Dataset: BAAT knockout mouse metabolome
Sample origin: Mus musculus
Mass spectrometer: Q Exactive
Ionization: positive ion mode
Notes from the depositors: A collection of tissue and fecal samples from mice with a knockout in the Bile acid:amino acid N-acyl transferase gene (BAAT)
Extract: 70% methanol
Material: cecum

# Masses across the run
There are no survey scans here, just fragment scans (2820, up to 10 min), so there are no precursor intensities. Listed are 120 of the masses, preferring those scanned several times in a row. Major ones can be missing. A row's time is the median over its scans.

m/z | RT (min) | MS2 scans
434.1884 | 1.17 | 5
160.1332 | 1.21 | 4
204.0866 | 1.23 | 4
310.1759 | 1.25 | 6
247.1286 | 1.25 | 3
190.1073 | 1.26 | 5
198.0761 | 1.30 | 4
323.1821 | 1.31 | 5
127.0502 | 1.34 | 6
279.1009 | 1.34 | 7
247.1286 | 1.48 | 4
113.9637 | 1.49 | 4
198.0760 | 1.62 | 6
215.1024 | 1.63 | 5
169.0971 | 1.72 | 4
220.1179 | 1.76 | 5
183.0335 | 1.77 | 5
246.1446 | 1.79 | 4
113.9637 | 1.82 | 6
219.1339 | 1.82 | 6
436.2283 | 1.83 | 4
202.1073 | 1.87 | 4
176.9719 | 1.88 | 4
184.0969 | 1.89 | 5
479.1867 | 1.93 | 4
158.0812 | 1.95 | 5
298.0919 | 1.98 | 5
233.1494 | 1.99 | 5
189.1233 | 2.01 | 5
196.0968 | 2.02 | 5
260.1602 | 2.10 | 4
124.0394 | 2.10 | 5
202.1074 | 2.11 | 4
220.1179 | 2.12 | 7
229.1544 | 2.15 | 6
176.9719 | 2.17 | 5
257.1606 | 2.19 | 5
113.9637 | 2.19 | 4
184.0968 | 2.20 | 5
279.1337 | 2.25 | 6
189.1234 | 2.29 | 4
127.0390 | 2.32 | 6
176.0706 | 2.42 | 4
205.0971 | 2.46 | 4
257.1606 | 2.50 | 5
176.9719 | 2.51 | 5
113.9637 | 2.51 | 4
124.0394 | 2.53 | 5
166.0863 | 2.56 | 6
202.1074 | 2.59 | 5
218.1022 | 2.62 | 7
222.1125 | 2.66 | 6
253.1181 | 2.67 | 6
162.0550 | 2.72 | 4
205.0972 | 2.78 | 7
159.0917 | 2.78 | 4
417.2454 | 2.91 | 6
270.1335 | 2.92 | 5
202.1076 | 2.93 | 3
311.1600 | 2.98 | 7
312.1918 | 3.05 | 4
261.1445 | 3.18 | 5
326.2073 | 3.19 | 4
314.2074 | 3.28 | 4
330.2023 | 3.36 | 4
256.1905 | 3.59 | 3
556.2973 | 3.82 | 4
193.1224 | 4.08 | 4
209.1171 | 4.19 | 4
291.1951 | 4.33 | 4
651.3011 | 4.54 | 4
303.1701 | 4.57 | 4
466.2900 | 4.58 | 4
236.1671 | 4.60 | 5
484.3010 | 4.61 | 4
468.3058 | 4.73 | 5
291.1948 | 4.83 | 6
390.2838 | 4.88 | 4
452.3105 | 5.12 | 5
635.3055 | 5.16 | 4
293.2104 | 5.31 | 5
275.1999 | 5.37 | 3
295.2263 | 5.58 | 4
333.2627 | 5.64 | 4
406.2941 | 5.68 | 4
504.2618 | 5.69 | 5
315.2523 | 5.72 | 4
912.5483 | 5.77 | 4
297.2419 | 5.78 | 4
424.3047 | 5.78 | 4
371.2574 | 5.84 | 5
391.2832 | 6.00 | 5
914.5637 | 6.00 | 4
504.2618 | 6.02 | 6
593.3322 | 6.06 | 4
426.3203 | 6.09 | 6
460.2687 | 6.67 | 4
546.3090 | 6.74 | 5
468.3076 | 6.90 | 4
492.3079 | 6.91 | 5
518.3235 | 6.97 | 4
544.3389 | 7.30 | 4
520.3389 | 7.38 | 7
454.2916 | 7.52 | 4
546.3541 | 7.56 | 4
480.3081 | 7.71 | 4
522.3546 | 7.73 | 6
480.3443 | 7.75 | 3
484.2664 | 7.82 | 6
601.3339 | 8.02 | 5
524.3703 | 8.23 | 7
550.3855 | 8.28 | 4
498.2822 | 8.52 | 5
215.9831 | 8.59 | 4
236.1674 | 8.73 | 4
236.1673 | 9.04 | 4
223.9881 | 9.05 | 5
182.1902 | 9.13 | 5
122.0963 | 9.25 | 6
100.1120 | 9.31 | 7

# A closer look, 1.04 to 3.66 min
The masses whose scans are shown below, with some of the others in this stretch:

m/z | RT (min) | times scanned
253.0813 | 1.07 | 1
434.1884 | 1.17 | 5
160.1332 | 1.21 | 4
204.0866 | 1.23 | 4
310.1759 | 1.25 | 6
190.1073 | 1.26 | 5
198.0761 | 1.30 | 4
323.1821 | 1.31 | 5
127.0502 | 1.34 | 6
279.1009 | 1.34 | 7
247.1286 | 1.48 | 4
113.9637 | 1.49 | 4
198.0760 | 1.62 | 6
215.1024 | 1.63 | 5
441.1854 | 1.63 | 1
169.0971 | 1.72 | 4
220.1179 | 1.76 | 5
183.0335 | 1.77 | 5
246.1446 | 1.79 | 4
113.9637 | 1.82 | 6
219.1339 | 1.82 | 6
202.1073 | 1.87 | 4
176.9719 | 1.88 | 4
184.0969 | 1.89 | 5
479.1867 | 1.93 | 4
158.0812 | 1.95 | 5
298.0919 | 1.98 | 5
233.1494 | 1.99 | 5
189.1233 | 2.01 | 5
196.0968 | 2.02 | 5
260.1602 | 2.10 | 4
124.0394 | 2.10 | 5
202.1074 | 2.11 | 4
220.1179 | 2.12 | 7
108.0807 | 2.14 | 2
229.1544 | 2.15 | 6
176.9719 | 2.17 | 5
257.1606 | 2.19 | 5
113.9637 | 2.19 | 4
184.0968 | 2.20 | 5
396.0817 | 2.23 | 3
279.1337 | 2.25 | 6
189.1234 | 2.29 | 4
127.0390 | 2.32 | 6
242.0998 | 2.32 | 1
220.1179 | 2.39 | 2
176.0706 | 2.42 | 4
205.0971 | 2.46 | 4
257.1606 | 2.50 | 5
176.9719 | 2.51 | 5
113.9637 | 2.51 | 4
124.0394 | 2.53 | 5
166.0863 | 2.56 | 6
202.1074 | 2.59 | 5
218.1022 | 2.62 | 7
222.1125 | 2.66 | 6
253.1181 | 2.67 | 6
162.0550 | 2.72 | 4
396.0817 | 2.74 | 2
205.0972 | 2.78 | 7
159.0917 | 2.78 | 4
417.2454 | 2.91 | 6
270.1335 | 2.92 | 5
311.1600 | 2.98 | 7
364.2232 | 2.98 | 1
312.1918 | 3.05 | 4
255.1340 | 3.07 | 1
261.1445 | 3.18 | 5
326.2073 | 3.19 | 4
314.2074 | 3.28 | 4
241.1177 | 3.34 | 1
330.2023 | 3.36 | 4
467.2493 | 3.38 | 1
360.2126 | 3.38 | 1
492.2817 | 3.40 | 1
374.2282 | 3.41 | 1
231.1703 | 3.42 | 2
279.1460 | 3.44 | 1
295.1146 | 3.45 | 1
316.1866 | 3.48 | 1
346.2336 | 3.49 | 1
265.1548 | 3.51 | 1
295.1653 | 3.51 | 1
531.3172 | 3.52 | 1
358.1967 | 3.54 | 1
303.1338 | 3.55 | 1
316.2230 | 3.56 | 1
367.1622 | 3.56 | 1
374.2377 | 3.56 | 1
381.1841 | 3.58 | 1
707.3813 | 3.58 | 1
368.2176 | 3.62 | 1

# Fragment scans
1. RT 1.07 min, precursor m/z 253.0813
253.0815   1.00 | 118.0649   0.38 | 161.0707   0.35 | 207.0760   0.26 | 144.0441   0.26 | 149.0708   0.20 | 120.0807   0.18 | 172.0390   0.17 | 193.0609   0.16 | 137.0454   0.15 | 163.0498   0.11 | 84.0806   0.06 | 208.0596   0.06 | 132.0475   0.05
Ion C11H13N2O5+, likely [M+H]+ of C11H12N2O5; structure open.
Possible structures for C11H12N2O5 [M+H]+ (probability):
2-[(2-aminobenzoyl)amino]butanedioic acid, Nc1ccccc1C(=O)NC(CC(=O)O)C(=O)O, p=10%
other, p=90%
Peaks:
m/z 253.0815 C11H13N2O5+ precursor
m/z 208.0596 C10H10NO4+
m/z 207.0760 C10H11N2O3+
m/z 193.0609 C9H9N2O3+
m/z 172.0390 C10H6NO2+
m/z 163.0498 C8H7N2O2+
m/z 161.0707 C9H9N2O+
m/z 149.0708 C8H9N2O+
m/z 144.0441 C9H6NO+
m/z 120.0807 C8H10N+
m/z 118.0649 C8H8N+
m/z 84.0806 C5H10N+

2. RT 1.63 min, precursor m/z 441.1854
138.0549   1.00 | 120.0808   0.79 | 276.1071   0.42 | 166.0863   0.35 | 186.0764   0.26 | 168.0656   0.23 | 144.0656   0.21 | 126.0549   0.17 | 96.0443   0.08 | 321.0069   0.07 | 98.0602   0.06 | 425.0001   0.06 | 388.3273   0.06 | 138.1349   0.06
Ion C20H29N2O9+, likely [M+H]+ of C20H28N2O9; structure open.
Peaks:
m/z 276.1071 C11H18NO7+
m/z 186.0764 C8H12NO4+
m/z 168.0656 C8H10NO3+
m/z 166.0863 C9H12NO2+
m/z 144.0656 C6H10NO3+
m/z 138.0549 C7H8NO2+
m/z 126.0549 C6H8NO2+
m/z 120.0808 C8H10N+
m/z 98.0602 C5H8NO+
m/z 96.0443 C5H6NO+

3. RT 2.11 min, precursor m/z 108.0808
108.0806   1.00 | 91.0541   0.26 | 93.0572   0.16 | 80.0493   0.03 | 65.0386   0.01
Ion C7H10N+, likely [M+H]+ of C7H9N; structure open.
Possible structures for C7H9N [M+H]+ (probability):
o-Toluidine, Cc1ccccc1N, p=17%
4-Methylaniline, Cc1ccc(N)cc1, p=13%
other, p=70%
Peaks:
m/z 108.0806 C7H10N+ precursor
m/z 93.0572 C6H7N+•
m/z 91.0541 C7H7+
m/z 80.0493 C5H6N+
m/z 65.0386 C5H5+

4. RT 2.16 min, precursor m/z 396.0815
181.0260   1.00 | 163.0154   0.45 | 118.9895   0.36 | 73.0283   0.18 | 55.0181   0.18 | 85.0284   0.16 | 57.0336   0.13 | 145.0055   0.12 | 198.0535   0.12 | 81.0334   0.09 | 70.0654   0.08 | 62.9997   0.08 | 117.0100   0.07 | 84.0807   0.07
Ion C12H24Cl2NO9+, likely [M+NH4]+ of C12H20Cl2O9; structure open.
Possible structures for C12H20Cl2O9 [M+NH4]+ (probability):
OCC1OC(CCl)(OC2OC(CO)C(Cl)C(O)C2O)C(O)C1O, p=17%
OCC1OC(OC2(CO)OC(CCl)C(O)C2O)C(O)C(O)C1Cl, p=12%
OCC1OC(OC2(CCl)OC(CO)C(O)C2O)C(Cl)C(O)C1O, p=9%
OCC1OC(CCl)(OC2OC(CCl)C(O)C(O)C2O)C(O)C1O, p=8%
OCC1OC(OC2(CCl)OC(CO)C(O)C2O)C(O)C(Cl)C1O (in silico), p=3%
other, p=51%
Peaks:
m/z 198.0535 C6H13ClNO4+
m/z 181.0260 C6H10ClO4+
m/z 163.0154 C6H8ClO3+
m/z 145.0055 C6H6ClO2+
m/z 118.9895 C4H4ClO2+
m/z 117.0100 C5H6ClO+
m/z 85.0284 C4H5O2+
m/z 81.0334 C5H5O+
m/z 73.0283 C3H5O2+
m/z 62.9997 C2H4Cl+
m/z 57.0336 C3H5O+
m/z 55.0181 C3H3O+

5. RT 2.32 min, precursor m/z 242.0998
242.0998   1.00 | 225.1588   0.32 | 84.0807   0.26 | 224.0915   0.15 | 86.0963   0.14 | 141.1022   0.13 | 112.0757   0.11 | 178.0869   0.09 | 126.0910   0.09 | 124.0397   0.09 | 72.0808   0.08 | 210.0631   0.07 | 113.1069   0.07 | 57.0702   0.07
Best ion formula, uncertain: C9H17NNaO5+. Another ion of the same compound would help confirm this.

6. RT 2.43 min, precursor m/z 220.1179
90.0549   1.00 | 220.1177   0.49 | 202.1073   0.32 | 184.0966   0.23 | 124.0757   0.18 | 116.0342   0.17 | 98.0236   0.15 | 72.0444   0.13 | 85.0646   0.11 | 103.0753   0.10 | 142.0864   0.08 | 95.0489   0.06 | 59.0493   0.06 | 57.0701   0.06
[M+H]+ of pantothenic acid (C9H17NO5); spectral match. CC(C)(CO)C(O)C(=O)NCCC(=O)O.
Peaks:
m/z 220.1177 C9H18NO5+ precursor
m/z 202.1073 C9H16NO4+
m/z 184.0966 C9H14NO3+
m/z 142.0864 C7H12NO2+
m/z 124.0757 C7H10NO+
m/z 116.0342 C4H6NO3+
m/z 103.0753 C5H11O2+
m/z 98.0236 C4H4NO2+
m/z 95.0489 C6H7O+
m/z 90.0549 C3H8NO2+
m/z 85.0646 C5H9O+
m/z 72.0444 C3H6NO+
m/z 59.0493 C3H7O+
m/z 57.0701 C4H9+

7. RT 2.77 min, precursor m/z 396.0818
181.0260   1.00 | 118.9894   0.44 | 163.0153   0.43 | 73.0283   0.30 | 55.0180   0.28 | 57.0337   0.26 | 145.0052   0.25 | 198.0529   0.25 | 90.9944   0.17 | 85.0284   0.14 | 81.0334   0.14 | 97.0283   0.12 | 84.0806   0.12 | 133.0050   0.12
Ion formula C12H24Cl2NO9+; adduct and structure open.
Peaks:
m/z 198.0529 C6H13ClNO4+
m/z 181.0260 C6H10ClO4+
m/z 163.0153 C6H8ClO3+
m/z 145.0052 C6H6ClO2+
m/z 133.0050 C5H6ClO2+
m/z 118.9894 C4H4ClO2+
m/z 97.0283 C5H5O2+
m/z 90.9944 C3H4ClO+
m/z 85.0284 C4H5O2+
m/z 81.0334 C5H5O+
m/z 73.0283 C3H5O2+
m/z 57.0337 C3H5O+
m/z 55.0180 C3H3O+

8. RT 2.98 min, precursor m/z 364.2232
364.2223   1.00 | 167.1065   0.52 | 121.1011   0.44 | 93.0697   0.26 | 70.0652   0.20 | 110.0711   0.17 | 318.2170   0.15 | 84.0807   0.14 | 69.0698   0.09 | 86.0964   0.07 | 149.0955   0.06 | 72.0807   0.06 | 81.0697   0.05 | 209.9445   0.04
Best ion formula, uncertain: C19H30N3O4+.
Peaks:
m/z 364.2223 C19H30N3O4+ precursor
m/z 318.2170 C18H28N3O2+
m/z 167.1065 C10H15O2+
m/z 149.0955 C10H13O+
m/z 121.1011 C9H13+
m/z 110.0711 C5H8N3+
m/z 93.0697 C7H9+
m/z 86.0964 C5H12N+
m/z 84.0807 C5H10N+
m/z 81.0697 C6H9+
m/z 72.0807 C4H10N+
m/z 70.0652 C4H8N+
m/z 69.0698 C5H9+

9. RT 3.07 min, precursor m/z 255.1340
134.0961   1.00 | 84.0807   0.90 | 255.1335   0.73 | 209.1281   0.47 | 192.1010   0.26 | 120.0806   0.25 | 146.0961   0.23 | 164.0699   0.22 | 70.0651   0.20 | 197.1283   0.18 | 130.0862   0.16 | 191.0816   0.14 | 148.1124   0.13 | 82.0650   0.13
Best ion formula, uncertain: C12H19N2O4+.
Peaks:
m/z 255.1335 C12H19N2O4+ precursor
m/z 209.1281 C11H17N2O2+
m/z 197.1283 C10H17N2O2+
m/z 192.1010 C11H14NO2+
m/z 191.0816 C10H11N2O2+
m/z 164.0699 C9H10NO2+
m/z 148.1124 C10H14N+
m/z 146.0961 C10H12N+
m/z 134.0961 C9H12N+
m/z 130.0862 C6H12NO2+
m/z 120.0806 C8H10N+
m/z 84.0807 C5H10N+
m/z 82.0650 C5H8N+
m/z 70.0651 C4H8N+

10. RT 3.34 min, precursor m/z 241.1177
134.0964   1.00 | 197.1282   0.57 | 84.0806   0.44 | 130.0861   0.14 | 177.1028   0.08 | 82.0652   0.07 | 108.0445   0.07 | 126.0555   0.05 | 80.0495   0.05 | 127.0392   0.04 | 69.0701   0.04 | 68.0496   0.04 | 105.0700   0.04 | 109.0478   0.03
Ion C11H17N2O4+, likely [M+H]+ of C11H16N2O4; structure open.
Possible structures for C11H16N2O4 [M+H]+ (probability):
NC(CCCCn1cccc1C(=O)O)C(=O)O (in silico), p=12%
other, p=88%
Peaks:
m/z 197.1282 C10H17N2O2+
m/z 177.1028 C10H13N2O+
m/z 134.0964 C9H12N+
m/z 130.0861 C6H12NO2+
m/z 127.0392 C6H7O3+
m/z 126.0555 C6H8NO2+
m/z 108.0445 C6H6NO+
m/z 84.0806 C5H10N+
m/z 82.0652 C5H8N+
m/z 80.0495 C5H6N+
m/z 69.0701 C5H9+
m/z 68.0496 C4H6N+

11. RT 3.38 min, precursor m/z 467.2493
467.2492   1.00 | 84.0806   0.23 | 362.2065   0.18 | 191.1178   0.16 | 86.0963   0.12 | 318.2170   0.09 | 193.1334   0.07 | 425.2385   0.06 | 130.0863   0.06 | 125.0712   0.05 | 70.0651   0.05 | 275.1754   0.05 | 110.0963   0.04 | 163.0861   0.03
Best ion formula, uncertain: C22H35N4O7+.
Possible structures for C22H34N4O7 [M+H]+ (probability):
CC(=O)NC(CCCCN=c1ccn(CCCCC(NC(C)=O)C(=O)O)c(C)c1O)C(=O)O, p=11%
other, p=89%
Peaks:
m/z 467.2492 C22H35N4O7+ precursor
m/z 425.2385 C20H33N4O6+
m/z 362.2065 C19H28N3O4+
m/z 318.2170 C18H28N3O2+
m/z 275.1754 C16H23N2O2+
m/z 193.1334 C11H17N2O+
m/z 191.1178 C11H15N2O+
m/z 163.0861 C9H11N2O+
m/z 130.0863 C6H12NO2+
m/z 125.0712 C6H9N2O+
m/z 110.0963 C7H12N+
m/z 86.0963 C5H12N+
m/z 84.0806 C5H10N+
m/z 70.0651 C4H8N+

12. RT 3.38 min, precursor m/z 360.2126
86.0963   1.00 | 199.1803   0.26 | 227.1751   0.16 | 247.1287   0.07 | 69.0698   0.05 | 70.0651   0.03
Ion C16H30N3O6+, likely [M+H]+ of C16H29N3O6; structure open.
Possible structures for C16H29N3O6 [M+H]+ (probability):
Ile-Ile-Asp, CCC(C)C(N)C(=O)NC(C(=O)NC(CC(=O)O)C(=O)O)C(C)CC, p=11%
Ile-Leu-Asp, CCC(C)C(N)C(=O)NC(CC(C)C)C(=O)NC(CC(=O)O)C(=O)O, p=9%
Leu-Ile-Asp, CCC(C)C(NC(=O)C(N)CC(C)C)C(=O)NC(CC(=O)O)C(=O)O, p=8%
Leu-Leu-Asp, CC(C)CC(N)C(=O)NC(CC(C)C)C(=O)NC(CC(=O)O)C(=O)O, p=6%
other, p=66%
Peaks:
m/z 247.1287 C10H19N2O5+
m/z 227.1751 C12H23N2O2+
m/z 199.1803 C11H23N2O+
m/z 86.0963 C5H12N+
m/z 69.0698 C5H9+

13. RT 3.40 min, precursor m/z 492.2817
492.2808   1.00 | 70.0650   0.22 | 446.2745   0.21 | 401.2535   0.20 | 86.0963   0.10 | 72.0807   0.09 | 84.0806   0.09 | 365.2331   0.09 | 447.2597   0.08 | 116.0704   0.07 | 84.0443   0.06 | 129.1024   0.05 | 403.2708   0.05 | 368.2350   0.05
Tentative formulas, best first: C24H38N5O6+ 0.21. Neutral losses: CH3NO to 447.2597. Low-mass fragments fit 129.1024 C6H13N2O+, 116.0704 C5H10NO2+, 86.0963 C5H12N+, 84.0806 C5H10N+, 84.0443 C4H6NO+, 72.0807 C4H10N+, 70.0650 C4H8N+. Commonly read as 86.0963 (leucine or isoleucine immonium), 84.0806 (lysine or pipecolate immonium), 84.0443 (glutamate or glutamine fragment), though other structures fit.

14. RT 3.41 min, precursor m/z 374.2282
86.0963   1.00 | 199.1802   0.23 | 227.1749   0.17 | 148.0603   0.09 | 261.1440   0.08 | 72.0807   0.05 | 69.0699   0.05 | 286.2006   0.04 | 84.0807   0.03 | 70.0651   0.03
Tentatively Ile-Ile-Glu, CCC(C)C(N)C(=O)NC(C(=O)NC(CCC(=O)O)C(=O)O)C(C)CC or a related isomer (C17H31N3O6, [M+H]+).
Possible structures for C17H31N3O6 [M+H]+ (probability):
Ile-Ile-Glu, CCC(C)C(N)C(=O)NC(C(=O)NC(CCC(=O)O)C(=O)O)C(C)CC, p=17%
Leu-Leu-Glu, CC(C)CC(N)C(=O)NC(CC(C)C)C(=O)NC(CCC(=O)O)C(=O)O, p=10%
Ile-Leu-Glu, CCC(C)C(N)C(=O)NC(CC(C)C)C(=O)NC(CCC(=O)O)C(=O)O, p=7%
Leu-Ile-Glu, CCC(C)C(NC(=O)C(N)CC(C)C)C(=O)NC(CCC(=O)O)C(=O)O, p=5%
other, p=61%
Peaks:
m/z 261.1440 C11H21N2O5+
m/z 227.1749 C12H23N2O2+
m/z 199.1802 C11H23N2O+
m/z 148.0603 C5H10NO4+
m/z 86.0963 C5H12N+
m/z 72.0807 C4H10N+
m/z 69.0699 C5H9+

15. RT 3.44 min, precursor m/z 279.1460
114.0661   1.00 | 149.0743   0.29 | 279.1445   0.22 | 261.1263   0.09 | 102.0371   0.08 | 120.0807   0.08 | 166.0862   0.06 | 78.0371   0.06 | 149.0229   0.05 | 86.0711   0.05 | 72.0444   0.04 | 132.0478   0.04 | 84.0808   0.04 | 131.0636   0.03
Best ion formula, uncertain: C13H19N4O3+.
Peaks:
m/z 279.1445 C13H19N4O3+ precursor
m/z 166.0862 C9H12NO2+
m/z 149.0229 C8H5O3+
m/z 120.0807 C8H10N+
m/z 114.0661 C4H8N3O+
m/z 86.0711 C3H8N3+

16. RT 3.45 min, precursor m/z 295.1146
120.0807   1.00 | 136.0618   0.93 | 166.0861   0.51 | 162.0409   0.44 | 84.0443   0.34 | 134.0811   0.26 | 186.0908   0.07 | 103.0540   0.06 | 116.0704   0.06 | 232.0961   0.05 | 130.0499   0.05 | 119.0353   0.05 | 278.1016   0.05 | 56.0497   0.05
Best ion formula, uncertain: C11H15N6O4+.
Peaks:
m/z 162.0409 C6H4N5O+
m/z 136.0618 C5H6N5+
m/z 134.0811 C5H12NO3+
m/z 130.0499 C5H8NO3+
m/z 120.0807 C8H10N+
m/z 119.0353 C5H3N4+
m/z 116.0704 C5H10NO2+
m/z 84.0443 C4H6NO+
m/z 56.0497 C3H6N+

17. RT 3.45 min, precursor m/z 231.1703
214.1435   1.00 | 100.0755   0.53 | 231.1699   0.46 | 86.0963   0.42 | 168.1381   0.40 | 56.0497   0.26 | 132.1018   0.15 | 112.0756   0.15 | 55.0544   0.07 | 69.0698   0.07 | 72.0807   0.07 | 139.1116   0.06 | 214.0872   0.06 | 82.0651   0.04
Tentatively 2-(5-aminopentanoylamino)-4-methylpentanoic acid, CC(C)CC(NC(=O)CCCCN)C(=O)O or a related isomer (C11H22N2O3, [M+H]+).
Peaks:
m/z 231.1699 C11H23N2O3+ precursor
m/z 214.1435 C11H20NO3+
m/z 168.1381 C10H18NO+
m/z 139.1116 C9H15O+
m/z 132.1018 C6H14NO2+
m/z 112.0756 C6H10NO+
m/z 100.0755 C5H10NO+
m/z 86.0963 C5H12N+
m/z 72.0807 C4H10N+
m/z 69.0698 C5H9+
m/z 56.0497 C3H6N+
m/z 55.0544 C4H7+

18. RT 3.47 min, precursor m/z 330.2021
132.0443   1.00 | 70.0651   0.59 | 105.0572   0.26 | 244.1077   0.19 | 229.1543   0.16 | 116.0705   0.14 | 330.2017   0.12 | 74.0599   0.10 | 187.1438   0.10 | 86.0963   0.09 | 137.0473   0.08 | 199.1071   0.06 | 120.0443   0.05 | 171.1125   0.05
Ion C15H28N3O5+, likely [M+H]+ of C15H27N3O5; structure open.
Possible structures for C15H27N3O5 [M+H]+ (probability):
Thr-Leu-Pro, CC(C)CC(NC(=O)C(N)C(C)O)C(=O)N1CCCC1C(=O)O, p=9%
Thr-Ile-Pro, CCC(C)C(NC(=O)C(N)C(C)O)C(=O)N1CCCC1C(=O)O, p=9%
other, p=82%
Peaks:
m/z 330.2017 C15H28N3O5+ precursor
m/z 229.1543 C11H21N2O3+
m/z 199.1071 C9H15N2O3+
m/z 187.1438 C9H19N2O2+
m/z 171.1125 C8H15N2O2+
m/z 132.0443 C8H6NO+
m/z 120.0443 C7H6NO+
m/z 116.0705 C5H10NO2+
m/z 105.0572 C7H7N+•
m/z 86.0963 C5H12N+
m/z 74.0599 C3H8NO+
m/z 70.0651 C4H8N+

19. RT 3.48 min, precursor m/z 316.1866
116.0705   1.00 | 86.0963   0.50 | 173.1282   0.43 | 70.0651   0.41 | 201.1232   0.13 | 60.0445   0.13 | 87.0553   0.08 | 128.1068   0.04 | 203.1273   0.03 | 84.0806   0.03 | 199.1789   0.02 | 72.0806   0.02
Ion C14H26N3O5+, likely [M+H]+ of C14H25N3O5; structure open.
Possible structures for C14H25N3O5 [M+H]+ (probability):
Ser-Ile-Pro, CCC(C)C(NC(=O)C(N)CO)C(=O)N1CCCC1C(=O)O, p=5%
Ser-Leu-Pro, CC(C)CC(NC(=O)C(N)CO)C(=O)N1CCCC1C(=O)O, p=4%
Leu-Ser-Pro, CC(C)CC(N)C(=O)NC(CO)C(=O)N1CCCC1C(=O)O, p=3%
other, p=88%
Peaks:
m/z 201.1232 C9H17N2O3+
m/z 173.1282 C8H17N2O2+
m/z 128.1068 C7H14NO+
m/z 116.0705 C5H10NO2+
m/z 87.0553 C3H7N2O+
m/z 86.0963 C5H12N+
m/z 70.0651 C4H8N+
m/z 60.0445 C2H6NO+

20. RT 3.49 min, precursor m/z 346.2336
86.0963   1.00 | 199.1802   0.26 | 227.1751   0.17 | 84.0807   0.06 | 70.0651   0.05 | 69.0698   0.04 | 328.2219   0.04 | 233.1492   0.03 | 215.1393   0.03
Tentatively Leu-Leu-Thr, CC(C)CC(N)C(=O)NC(CC(C)C)C(=O)NC(C(=O)O)C(C)O or a related isomer (C16H31N3O5, [M+H]+).
Peaks:
m/z 227.1751 C12H23N2O2+
m/z 199.1802 C11H23N2O+
m/z 86.0963 C5H12N+
m/z 84.0807 C5H10N+
m/z 70.0651 C4H8N+
m/z 69.0698 C5H9+

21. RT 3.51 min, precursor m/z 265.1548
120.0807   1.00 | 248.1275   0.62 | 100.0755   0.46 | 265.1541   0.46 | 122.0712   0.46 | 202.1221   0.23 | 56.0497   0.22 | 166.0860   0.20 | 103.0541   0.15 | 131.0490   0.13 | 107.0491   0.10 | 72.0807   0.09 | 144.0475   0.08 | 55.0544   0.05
[M+H]+ of C14H20N2O3; best candidate, uncertain: 2-(5-aminopentanoylamino)-3-phenylpropanoic acid, NCCCCC(=O)NC(Cc1ccccc1)C(=O)O. Likely class: Carboxylic acids and derivatives.
Possible structures for C14H20N2O3 [M+H]+ (probability):
2-(5-aminopentanoylamino)-3-phenylpropanoic acid, NCCCCC(=O)NC(Cc1ccccc1)C(=O)O, p=59%
other, p=41%
Peaks:
m/z 265.1541 C14H21N2O3+ precursor
m/z 248.1275 C14H18NO3+
m/z 202.1221 C13H16NO+
m/z 166.0860 C9H12NO2+
m/z 131.0490 C9H7O+
m/z 120.0807 C8H10N+
m/z 107.0491 C7H7O+
m/z 103.0541 C8H7+
m/z 100.0755 C5H10NO+
m/z 72.0807 C4H10N+
m/z 56.0497 C3H6N+
m/z 55.0544 C4H7+

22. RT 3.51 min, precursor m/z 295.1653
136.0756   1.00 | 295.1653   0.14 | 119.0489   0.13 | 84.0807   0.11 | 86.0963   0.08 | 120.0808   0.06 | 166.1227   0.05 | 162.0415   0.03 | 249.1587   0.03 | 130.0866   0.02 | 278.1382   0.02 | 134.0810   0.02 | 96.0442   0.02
Ion C15H23N2O4+, likely [M+H]+ of C15H22N2O4; structure open.
Possible structures for C15H22N2O4 [M+H]+ (probability):
H-Tyr-Leu-OH, CC(C)CC(NC(=O)C(N)Cc1ccc(O)cc1)C(=O)O, p=11%
H-Tyr-Ile-OH, CCC(C)C(NC(=O)C(N)Cc1ccc(O)cc1)C(=O)O, p=7%
other, p=82%
Peaks:
m/z 295.1653 C15H23N2O4+ precursor
m/z 166.1227 C10H16NO+
m/z 136.0756 C8H10NO+
m/z 120.0808 C8H10N+
m/z 119.0489 C8H7O+
m/z 86.0963 C5H12N+
m/z 84.0807 C5H10N+

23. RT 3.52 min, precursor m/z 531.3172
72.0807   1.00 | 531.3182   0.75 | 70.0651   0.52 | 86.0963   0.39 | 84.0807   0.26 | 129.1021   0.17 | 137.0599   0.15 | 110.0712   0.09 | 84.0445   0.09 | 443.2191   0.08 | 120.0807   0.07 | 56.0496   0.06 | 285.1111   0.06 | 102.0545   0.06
Best ion formula, uncertain: C28H43N4O6+.
Peaks:
m/z 531.3182 C28H43N4O6+ precursor
m/z 443.2191 C24H31N2O6+
m/z 285.1111 C17H17O4+
m/z 137.0599 C8H9O2+
m/z 129.1021 C6H13N2O+
m/z 120.0807 C8H10N+
m/z 110.0712 C5H8N3+
m/z 102.0545 C4H8NO2+
m/z 86.0963 C5H12N+
m/z 84.0807 C5H10N+
m/z 84.0445 C4H6NO+
m/z 72.0807 C4H10N+
m/z 70.0651 C4H8N+
m/z 56.0496 C3H6N+

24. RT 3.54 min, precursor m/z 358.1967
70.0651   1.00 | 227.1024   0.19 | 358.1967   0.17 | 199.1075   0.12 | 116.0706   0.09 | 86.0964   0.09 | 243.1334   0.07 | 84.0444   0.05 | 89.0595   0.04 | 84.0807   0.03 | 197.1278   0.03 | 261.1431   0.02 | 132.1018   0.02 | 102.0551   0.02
Ion C16H28N3O6+, likely [M+H]+ of C16H27N3O6; structure open.
Possible structures for C16H27N3O6 [M+H]+ (probability):
Glu-Leu-Pro, CC(C)CC(NC(=O)C(N)CCC(=O)O)C(=O)N1CCCC1C(=O)O, p=9%
Ile-Glu-Pro, CCC(C)C(N)C(=O)NC(CCC(=O)O)C(=O)N1CCCC1C(=O)O, p=5%
Leu-Glu-Pro, CC(C)CC(N)C(=O)NC(CCC(=O)O)C(=O)N1CCCC1C(=O)O, p=4%
Glu-Ile-Pro, CCC(C)C(NC(=O)C(N)CCC(=O)O)C(=O)N1CCCC1C(=O)O, p=3%
other, p=79%
Peaks:
m/z 358.1967 C16H28N3O6+ precursor
m/z 243.1334 C11H19N2O4+
m/z 227.1024 C10H15N2O4+
m/z 199.1075 C9H15N2O3+
m/z 116.0706 C5H10NO2+
m/z 86.0964 C5H12N+
m/z 84.0444 C4H6NO+
m/z 70.0651 C4H8N+

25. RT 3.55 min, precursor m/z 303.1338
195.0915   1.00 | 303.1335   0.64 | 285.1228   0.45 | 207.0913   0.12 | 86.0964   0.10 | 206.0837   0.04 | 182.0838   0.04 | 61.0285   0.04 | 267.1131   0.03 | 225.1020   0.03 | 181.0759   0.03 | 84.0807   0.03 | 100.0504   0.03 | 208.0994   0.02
[M+H]+ of C16H18N2O4; best candidate, uncertain: Aspergillspin B, OCC(O)C(O)CC(O)c1nccc2c1[nH]c1ccccc12.
Possible structures for C16H18N2O4 [M+H]+ (probability):
Aspergillspin B, OCC(O)C(O)CC(O)c1nccc2c1[nH]c1ccccc12, p=69%
other, p=31%
Peaks:
m/z 303.1335 C16H19N2O4+ precursor
m/z 285.1228 C16H17N2O3+
m/z 207.0913 C14H11N2+
m/z 195.0915 C13H11N2+
m/z 86.0964 C5H12N+

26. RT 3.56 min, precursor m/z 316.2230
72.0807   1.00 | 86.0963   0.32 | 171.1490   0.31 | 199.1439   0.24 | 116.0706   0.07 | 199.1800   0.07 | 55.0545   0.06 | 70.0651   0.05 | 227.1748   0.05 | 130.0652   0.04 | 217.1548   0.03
Likely CC(C)C(N)C(=O)NC(C(=O)NC(C(=O)O)C(C)C)C(C)C or a close isomer (C15H29N3O4, [M+H]+).
Peaks:
m/z 227.1748 C12H23N2O2+
m/z 199.1800 C11H23N2O+
m/z 199.1439 C10H19N2O2+
m/z 171.1490 C9H19N2O+
m/z 130.0652 C9H8N+
m/z 116.0706 C5H10NO2+
m/z 86.0963 C5H12N+
m/z 72.0807 C4H10N+
m/z 70.0651 C4H8N+
m/z 55.0545 C4H7+

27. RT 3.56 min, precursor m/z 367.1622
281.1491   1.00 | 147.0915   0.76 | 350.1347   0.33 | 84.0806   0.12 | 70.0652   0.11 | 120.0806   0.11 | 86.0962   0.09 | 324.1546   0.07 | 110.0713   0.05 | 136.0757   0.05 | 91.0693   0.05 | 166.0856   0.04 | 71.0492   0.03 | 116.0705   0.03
Ion formula C16H28KN2O5+; adduct and structure open. Another ion of the same compound would help confirm this.
Peaks:
m/z 350.1347 C16H25KNO5+
m/z 281.1491 C14H21N2O4+
m/z 147.0915 C9H11N2+
m/z 136.0757 C8H10NO+
m/z 120.0806 C8H10N+
m/z 86.0962 C5H12N+
m/z 84.0806 C5H10N+
m/z 70.0652 C4H8N+

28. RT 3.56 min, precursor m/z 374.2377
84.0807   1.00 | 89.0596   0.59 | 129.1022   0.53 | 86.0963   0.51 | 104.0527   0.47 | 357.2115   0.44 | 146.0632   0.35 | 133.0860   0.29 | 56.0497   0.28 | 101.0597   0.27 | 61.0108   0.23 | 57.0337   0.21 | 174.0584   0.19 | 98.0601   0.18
Ion formula C15H36NO9+; adduct and structure open. This scan alone may not settle the call.
Peaks:
m/z 357.2115 C15H33O9+
m/z 133.0860 C6H13O3+
m/z 101.0597 C5H9O2+
m/z 89.0596 C4H9O2+
m/z 57.0337 C3H5O+

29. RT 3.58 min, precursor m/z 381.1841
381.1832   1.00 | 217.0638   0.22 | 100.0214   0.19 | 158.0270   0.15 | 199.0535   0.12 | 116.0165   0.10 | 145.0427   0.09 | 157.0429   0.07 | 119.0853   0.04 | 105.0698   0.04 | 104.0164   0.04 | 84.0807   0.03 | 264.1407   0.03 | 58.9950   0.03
Tentative formulas, best first: C19H29N2O4S+ 0.51. Top candidate: [M+H]+ of C19H28N2O4S. Assuming C19H29N2O4S+: fragment formulas: 264.1407 C15H22NOS+, 217.0638 C8H13N2O3S+, 158.0270 C6H8NO2S+, 157.0429 C6H9N2OS+, 145.0427 C5H9N2OS+, 119.0853 C9H11+, 116.0165 C4H6NOS+, 105.0698 C8H9+, 104.0164 C3H6NOS+, 100.0214 C4H6NS+, 84.0807 C5H10N+, 58.9950 C2H3S+.

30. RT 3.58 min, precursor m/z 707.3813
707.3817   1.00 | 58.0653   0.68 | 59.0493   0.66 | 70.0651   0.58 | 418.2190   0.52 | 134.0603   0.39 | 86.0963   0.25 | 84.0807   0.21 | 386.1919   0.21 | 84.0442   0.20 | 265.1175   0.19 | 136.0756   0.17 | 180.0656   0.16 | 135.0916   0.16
Tentative formulas, best first: C30H55N6O13+ 0.11. Low-mass fragments fit 136.0756 C8H10NO+, 135.0916 C8H11N2+, 86.0963 C5H12N+, 84.0807 C5H10N+, 84.0442 C4H6NO+, 70.0651 C4H8N+, 59.0493 C3H7O+, 58.0653 C3H8N+. Commonly read as 136.0756 (tyrosine immonium), 86.0963 (leucine or isoleucine immonium), 84.0807 (lysine or pipecolate immonium), though other structures fit.

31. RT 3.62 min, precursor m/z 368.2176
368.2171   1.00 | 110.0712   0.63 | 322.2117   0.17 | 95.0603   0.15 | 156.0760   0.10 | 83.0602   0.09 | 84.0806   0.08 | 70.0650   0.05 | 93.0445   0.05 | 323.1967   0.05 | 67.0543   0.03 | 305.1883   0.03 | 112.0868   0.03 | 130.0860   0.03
Ion C18H30N3O5+, likely [M+H]+ of C18H29N3O5; structure open.
Peaks:
m/z 368.2171 C18H30N3O5+ precursor
m/z 323.1967 C17H27N2O4+
m/z 322.2117 C17H28N3O3+
m/z 156.0760 C6H10N3O2+
m/z 130.0860 C6H12NO2+
m/z 112.0868 C5H10N3+
m/z 110.0712 C5H8N3+
m/z 95.0603 C5H7N2+
m/z 93.0445 C5H5N2+
m/z 84.0806 C5H10N+
m/z 83.0602 C4H7N2+
m/z 70.0650 C4H8N+
m/z 67.0543 C5H7+

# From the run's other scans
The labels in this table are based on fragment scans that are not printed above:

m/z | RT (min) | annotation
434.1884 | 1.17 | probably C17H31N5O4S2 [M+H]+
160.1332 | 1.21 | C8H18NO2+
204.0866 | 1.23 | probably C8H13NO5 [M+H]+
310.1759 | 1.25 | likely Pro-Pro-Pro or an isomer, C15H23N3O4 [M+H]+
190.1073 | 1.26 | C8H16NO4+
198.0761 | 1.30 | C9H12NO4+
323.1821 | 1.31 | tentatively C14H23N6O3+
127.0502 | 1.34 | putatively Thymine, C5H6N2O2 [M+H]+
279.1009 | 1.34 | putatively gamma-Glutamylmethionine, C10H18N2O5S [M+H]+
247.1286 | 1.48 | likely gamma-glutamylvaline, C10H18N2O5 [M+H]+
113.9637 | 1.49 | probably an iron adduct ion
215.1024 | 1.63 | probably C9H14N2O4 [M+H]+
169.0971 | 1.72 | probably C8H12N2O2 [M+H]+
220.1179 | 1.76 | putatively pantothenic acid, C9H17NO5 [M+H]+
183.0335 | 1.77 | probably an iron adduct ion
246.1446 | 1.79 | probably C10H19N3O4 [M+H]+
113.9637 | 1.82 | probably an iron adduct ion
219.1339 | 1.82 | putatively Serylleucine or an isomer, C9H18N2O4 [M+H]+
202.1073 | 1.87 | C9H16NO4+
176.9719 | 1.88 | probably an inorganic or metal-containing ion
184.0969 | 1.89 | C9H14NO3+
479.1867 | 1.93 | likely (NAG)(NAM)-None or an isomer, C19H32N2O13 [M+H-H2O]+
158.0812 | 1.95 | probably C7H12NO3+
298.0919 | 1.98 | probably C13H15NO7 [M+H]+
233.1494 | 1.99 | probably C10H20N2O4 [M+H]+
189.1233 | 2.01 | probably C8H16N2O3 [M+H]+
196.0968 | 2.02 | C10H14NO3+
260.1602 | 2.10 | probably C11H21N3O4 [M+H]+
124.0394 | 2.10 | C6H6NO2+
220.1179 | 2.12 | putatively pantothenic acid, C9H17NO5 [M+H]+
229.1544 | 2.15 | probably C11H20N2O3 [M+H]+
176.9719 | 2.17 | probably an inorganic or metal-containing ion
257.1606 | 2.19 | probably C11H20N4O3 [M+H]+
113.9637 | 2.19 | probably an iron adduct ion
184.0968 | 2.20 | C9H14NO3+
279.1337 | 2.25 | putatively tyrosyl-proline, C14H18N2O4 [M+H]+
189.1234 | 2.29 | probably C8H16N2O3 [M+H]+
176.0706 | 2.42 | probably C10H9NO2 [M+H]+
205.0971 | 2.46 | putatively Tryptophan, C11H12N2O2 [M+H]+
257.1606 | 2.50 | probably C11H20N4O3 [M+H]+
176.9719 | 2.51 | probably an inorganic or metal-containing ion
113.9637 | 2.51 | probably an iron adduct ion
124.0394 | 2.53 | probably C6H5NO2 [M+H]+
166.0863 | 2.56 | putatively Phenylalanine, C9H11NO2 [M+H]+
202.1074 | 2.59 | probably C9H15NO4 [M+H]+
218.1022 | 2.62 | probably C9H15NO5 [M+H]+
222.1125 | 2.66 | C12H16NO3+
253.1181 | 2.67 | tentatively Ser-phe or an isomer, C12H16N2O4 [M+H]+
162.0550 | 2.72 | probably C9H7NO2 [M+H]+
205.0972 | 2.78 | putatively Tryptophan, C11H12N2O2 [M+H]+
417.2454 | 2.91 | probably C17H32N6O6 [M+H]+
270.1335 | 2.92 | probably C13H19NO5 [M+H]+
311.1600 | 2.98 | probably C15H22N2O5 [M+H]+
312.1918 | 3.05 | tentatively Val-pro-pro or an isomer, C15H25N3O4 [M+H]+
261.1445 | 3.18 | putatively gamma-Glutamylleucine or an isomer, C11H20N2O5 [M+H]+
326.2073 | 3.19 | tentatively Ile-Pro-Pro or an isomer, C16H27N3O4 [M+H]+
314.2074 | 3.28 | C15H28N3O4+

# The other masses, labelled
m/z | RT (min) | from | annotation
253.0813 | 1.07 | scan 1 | probably C11H12N2O5 [M+H]+
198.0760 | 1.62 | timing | probably [M+H-NH3]+ of the molecule that gives 215.1024 (C9H14N2O4)
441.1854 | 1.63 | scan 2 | probably C20H28N2O9 [M+H]+
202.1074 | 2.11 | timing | probably [M+H-H2O]+ of the molecule that gives 220.1179 (putatively pantothenic acid)
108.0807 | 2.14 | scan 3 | probably C7H9N [M+H]+
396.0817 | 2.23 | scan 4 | probably C12H20Cl2O9 [M+NH4]+
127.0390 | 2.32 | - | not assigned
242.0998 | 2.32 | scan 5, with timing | probably [M+Na]+ of the molecule that gives 220.1179 (putatively pantothenic acid)
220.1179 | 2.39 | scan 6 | putatively pantothenic acid, C9H17NO5 [M+H]+
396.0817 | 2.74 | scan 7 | C12H24Cl2NO9+
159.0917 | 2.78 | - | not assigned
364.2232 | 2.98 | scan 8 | tentatively C19H30N3O4+
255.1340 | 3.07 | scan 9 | tentatively C12H19N2O4+
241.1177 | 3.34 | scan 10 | probably C11H16N2O4 [M+H]+
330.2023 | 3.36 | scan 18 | probably C15H27N3O5 [M+H]+
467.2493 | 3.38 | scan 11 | tentatively C22H35N4O7+
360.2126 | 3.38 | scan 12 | probably C16H29N3O6 [M+H]+
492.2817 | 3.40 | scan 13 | not assigned
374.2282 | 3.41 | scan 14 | tentatively Ile-Ile-Glu or an isomer, C17H31N3O6 [M+H]+
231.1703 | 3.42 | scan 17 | tentatively 2-(5-aminopentanoylamino)-4-methylpentanoic acid or an isomer, C11H22N2O3 [M+H]+
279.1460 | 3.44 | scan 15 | tentatively C13H19N4O3+
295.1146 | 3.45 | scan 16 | tentatively C11H15N6O4+
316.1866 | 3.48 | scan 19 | probably C14H25N3O5 [M+H]+
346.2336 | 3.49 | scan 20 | tentatively Leu-Leu-Thr or an isomer, C16H31N3O5 [M+H]+
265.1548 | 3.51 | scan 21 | tentatively 2-(5-aminopentanoylamino)-3-phenylpropanoic acid, C14H20N2O3 [M+H]+
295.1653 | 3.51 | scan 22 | probably C15H22N2O4 [M+H]+
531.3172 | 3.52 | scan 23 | tentatively C28H43N4O6+
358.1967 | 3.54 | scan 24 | probably C16H27N3O6 [M+H]+
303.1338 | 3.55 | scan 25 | tentatively Aspergillspin B, C16H18N2O4 [M+H]+
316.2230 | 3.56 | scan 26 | likely CC(C)C(N)C(=O)NC(C(=O)NC(C(=O)O)C(C)C)C(C)C or an isomer, C15H29N3O4 [M+H]+
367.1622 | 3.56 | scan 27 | probably C16H28KN2O5+
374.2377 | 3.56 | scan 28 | probably C15H36NO9+
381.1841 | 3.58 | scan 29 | not assigned
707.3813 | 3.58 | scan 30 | not assigned
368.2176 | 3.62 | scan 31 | probably C18H29N3O5 [M+H]+

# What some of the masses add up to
- At 1.63 min, 2 masses probably come from one molecule, C9H14N2O4: 215.1024 [M+H]+ and 198.0760 [M+H-NH3]+.
- At 2.12 min, 2 masses probably come from one molecule, putatively pantothenic acid (C9H17NO5): 220.1179 [M+H]+ and 202.1074 [M+H-H2O]+.
- At 2.39 min, 2 masses probably come from one molecule, putatively pantothenic acid (C9H17NO5): 220.1179 [M+H]+ and 242.0998 [M+Na]+.